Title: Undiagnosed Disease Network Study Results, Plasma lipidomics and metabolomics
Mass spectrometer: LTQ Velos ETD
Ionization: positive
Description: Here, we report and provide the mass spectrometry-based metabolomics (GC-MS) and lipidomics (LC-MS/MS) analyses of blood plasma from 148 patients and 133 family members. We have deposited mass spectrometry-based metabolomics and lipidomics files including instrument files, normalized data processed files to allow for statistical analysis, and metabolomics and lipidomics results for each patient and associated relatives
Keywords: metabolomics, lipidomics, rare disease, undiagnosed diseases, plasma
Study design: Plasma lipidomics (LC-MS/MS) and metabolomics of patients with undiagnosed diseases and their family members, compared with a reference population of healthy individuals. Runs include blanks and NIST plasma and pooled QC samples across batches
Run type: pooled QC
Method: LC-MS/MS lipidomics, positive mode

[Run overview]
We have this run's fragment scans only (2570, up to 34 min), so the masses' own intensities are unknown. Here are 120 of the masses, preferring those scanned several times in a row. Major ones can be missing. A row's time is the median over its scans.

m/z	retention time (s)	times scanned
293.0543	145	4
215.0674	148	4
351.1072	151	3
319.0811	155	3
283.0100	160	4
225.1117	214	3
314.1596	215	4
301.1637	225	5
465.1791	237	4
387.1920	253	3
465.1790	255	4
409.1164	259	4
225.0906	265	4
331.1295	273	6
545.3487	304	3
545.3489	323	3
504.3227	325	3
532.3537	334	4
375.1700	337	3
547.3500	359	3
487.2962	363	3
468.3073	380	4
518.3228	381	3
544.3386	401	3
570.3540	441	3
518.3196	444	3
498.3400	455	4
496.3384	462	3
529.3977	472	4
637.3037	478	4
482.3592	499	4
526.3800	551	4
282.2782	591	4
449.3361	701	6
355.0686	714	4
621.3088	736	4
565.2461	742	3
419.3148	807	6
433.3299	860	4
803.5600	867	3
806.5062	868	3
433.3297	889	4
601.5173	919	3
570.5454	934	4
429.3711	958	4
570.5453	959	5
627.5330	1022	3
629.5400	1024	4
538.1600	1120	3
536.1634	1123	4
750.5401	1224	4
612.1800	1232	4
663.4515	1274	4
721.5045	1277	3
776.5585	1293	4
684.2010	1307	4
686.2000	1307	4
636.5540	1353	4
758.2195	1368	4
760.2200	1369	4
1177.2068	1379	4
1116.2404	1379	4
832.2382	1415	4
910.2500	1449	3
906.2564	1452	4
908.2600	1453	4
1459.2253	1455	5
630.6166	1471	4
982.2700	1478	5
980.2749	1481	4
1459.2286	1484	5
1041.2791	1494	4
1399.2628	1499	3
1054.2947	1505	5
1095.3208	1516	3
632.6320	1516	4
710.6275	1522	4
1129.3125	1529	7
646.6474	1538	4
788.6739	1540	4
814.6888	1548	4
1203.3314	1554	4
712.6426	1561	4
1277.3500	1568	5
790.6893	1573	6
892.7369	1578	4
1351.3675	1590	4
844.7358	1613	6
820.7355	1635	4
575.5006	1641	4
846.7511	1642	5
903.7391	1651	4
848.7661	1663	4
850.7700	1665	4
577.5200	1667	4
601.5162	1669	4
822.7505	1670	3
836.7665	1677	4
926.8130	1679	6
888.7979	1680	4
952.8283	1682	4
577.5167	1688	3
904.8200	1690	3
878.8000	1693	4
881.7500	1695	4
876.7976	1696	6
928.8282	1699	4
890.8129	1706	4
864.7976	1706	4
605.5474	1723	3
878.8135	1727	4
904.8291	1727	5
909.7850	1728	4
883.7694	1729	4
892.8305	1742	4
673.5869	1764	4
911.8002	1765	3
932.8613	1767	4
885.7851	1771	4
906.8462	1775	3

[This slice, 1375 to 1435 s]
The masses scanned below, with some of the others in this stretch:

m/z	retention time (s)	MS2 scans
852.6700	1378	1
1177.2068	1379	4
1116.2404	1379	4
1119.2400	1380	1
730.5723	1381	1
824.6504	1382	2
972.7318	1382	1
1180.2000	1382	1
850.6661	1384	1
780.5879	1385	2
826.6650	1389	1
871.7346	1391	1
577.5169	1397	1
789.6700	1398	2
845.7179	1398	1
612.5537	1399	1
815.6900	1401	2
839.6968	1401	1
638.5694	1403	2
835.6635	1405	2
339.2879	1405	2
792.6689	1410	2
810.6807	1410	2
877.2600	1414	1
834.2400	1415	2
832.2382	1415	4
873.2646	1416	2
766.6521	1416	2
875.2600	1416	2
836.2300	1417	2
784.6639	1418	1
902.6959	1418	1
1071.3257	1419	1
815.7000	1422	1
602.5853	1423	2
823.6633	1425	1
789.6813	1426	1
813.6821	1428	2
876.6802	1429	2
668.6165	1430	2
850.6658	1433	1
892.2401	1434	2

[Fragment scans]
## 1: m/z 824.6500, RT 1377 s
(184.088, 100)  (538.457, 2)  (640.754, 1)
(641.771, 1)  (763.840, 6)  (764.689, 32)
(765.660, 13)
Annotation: Ion C48H91NO7P+, likely [M+H]+ of C48H90NO7P; structure open. A better scan would help confirm this.

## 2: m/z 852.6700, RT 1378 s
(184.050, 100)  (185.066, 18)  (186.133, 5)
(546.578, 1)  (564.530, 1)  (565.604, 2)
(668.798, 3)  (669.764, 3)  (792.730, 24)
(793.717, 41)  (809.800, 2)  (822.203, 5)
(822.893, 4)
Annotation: Best ion formula, uncertain: C50H93NO7P+. The selected precursor is its M+2 isotope peak.

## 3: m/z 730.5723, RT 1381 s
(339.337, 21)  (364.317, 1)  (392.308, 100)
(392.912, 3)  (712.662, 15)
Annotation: Composition C41H81NO7P+; not identified further. A better scan would help confirm this.

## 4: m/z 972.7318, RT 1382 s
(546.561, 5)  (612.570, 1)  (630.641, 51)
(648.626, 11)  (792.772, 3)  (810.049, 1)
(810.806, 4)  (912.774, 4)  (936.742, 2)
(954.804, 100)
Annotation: Best ion formula, uncertain: C54H102NO13+. Some main peaks are unassigned, so the spectrum may be mixed.

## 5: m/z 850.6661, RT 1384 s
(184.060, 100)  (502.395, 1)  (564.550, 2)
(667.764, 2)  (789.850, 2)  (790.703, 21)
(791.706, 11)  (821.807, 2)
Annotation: A weak lead: PC O-42:5, C50H92NO7P, [M+H]+. A better scan would help confirm this.
Peak formulas, by exact mass: m/z 184.060 C8H10NO4+

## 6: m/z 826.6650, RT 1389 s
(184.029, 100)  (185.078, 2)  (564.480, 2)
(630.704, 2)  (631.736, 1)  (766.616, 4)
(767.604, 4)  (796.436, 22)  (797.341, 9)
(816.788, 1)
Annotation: Best ion formula, uncertain: C48H93NO7P+. A better scan would help confirm this.

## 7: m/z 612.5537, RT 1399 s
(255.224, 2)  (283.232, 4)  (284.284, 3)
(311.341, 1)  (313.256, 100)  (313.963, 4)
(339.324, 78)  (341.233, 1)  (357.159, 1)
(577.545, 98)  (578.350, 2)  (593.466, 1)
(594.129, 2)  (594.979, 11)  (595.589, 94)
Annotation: Composition C37H74NO5+; not identified further. A better scan would help confirm this.

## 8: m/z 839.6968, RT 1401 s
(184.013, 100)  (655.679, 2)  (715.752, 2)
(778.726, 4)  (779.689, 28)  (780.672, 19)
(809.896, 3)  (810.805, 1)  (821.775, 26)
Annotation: Likely the lipid SM 44:3;O2 (C49H95N2O6P, [M+H]+). A better scan would help confirm this.

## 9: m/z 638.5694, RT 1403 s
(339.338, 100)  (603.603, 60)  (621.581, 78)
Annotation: Likely inorganic or metal-containing ion.

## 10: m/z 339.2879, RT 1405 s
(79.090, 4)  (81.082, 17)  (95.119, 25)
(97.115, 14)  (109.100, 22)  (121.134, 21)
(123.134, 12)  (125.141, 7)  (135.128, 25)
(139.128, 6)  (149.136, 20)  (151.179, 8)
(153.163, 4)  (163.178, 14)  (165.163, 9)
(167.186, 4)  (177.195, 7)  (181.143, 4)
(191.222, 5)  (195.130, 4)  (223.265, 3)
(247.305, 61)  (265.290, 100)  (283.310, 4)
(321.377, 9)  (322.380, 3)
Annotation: Composition C21H39O3+; not identified further. A better scan would help confirm this.

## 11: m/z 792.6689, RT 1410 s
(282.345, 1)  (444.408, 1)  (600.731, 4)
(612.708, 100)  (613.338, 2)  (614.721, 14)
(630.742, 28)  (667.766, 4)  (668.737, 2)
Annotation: Composition C48H90NO7+; not identified further. A better scan would help confirm this. Some main peaks are unassigned, so the spectrum may be mixed.

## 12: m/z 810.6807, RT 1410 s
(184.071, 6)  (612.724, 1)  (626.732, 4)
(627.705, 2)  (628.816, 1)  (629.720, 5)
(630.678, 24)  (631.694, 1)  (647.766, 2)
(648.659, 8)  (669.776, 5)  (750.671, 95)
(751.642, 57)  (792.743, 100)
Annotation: Best ion formula, uncertain: C48H92NO8+. A better scan would help confirm this.
Peak formulas, by exact mass: m/z 751.642 C46H87O7+ (loss of C2H5NO)

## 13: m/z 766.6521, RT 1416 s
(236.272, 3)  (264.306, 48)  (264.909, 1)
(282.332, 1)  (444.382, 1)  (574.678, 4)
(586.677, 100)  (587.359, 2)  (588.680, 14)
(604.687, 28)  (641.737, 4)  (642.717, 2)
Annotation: Composition C46H88NO7+; not identified further. A better scan would help confirm this. Some main peaks are unassigned, so the spectrum may be mixed.

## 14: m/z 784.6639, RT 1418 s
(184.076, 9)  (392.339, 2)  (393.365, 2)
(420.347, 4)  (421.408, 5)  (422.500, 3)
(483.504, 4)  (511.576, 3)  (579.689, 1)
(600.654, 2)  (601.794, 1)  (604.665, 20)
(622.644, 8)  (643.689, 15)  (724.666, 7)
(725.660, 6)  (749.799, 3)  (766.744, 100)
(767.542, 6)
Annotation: Composition C46H90NO8+; not identified further. A better scan would help confirm this. Some main peaks are unassigned, so the spectrum may be mixed.

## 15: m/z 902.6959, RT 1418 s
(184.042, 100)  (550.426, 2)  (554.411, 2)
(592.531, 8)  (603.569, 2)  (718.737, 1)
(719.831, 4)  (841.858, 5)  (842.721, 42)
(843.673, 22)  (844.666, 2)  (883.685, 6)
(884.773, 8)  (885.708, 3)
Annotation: Best ion formula, uncertain: C54H97NO7P+. A better scan would help confirm this. Some main peaks are unassigned, so the spectrum may be mixed.

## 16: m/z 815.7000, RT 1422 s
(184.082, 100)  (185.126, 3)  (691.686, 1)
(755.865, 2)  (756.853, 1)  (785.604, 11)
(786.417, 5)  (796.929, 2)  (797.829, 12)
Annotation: Composition C47H96N2O6P+; not identified further.

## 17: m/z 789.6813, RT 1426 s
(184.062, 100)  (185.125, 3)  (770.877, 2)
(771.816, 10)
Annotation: Best ion formula, uncertain: C45H94N2O6P+. A better scan would help confirm this.

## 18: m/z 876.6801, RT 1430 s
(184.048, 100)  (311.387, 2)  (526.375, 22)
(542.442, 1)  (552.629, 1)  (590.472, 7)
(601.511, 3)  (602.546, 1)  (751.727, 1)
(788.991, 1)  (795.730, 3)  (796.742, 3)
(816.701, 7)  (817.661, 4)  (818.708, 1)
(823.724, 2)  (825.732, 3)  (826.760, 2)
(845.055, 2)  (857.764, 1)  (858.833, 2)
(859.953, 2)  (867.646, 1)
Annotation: Best ion formula, uncertain: C52H95NO7P+. A better scan would help confirm this.

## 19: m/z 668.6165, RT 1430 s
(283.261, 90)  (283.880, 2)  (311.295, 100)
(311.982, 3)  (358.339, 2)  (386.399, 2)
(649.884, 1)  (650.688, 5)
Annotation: Best ion formula, uncertain: C41H82NO5+.
Peak formulas, by exact mass: m/z 283.261 C18H35O2+; m/z 311.295 C20H39O2+

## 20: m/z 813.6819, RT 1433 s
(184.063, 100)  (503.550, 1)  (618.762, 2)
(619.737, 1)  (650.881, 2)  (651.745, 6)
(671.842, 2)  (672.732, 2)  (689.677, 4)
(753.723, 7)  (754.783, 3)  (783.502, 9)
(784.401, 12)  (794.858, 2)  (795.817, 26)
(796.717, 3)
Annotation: Best ion formula, uncertain: C47H94N2O6P+. A better scan would help confirm this.
Peak formulas, by exact mass: m/z 689.677 C46H89O3+

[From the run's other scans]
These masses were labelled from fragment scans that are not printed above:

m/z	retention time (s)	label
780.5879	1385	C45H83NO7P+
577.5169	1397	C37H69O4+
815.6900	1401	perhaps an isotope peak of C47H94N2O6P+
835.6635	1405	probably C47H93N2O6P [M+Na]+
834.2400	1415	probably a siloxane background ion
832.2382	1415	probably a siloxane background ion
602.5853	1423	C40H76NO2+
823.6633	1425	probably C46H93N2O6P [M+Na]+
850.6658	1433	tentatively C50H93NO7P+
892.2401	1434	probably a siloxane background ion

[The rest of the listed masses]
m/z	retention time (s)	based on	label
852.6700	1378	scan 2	perhaps an isotope peak of C50H93NO7P+
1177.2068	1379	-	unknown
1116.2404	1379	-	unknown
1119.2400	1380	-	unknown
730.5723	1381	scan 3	probably C41H81NO7P+
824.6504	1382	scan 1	probably C48H90NO7P [M+H]+
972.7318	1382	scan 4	tentatively C54H102NO13+ (the spectrum may be mixed)
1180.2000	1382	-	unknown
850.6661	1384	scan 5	tentatively PC O-42:5, C50H92NO7P [M+H]+
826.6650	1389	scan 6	tentatively C48H93NO7P+
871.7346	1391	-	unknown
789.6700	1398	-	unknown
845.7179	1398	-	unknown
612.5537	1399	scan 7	probably C37H74NO5+
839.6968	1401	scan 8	likely SM 44:3;O2, C49H95N2O6P [M+H]+
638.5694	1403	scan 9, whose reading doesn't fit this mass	unknown
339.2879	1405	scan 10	probably C21H39O3+
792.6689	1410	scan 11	probably C48H90NO7+ (the spectrum may be mixed)
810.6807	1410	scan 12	tentatively C48H92NO8+
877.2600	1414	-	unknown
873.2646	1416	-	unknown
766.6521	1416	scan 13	probably C46H88NO7+ (the spectrum may be mixed)
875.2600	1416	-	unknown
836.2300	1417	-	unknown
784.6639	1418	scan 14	probably C46H90NO8+ (the spectrum may be mixed)
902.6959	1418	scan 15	tentatively C54H97NO7P+ (the spectrum may be mixed)
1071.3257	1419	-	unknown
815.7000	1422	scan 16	probably C47H96N2O6P+
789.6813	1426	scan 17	tentatively C45H94N2O6P+
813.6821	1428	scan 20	tentatively C47H94N2O6P+
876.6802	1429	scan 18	tentatively C52H95NO7P+
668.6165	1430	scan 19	tentatively C41H82NO5+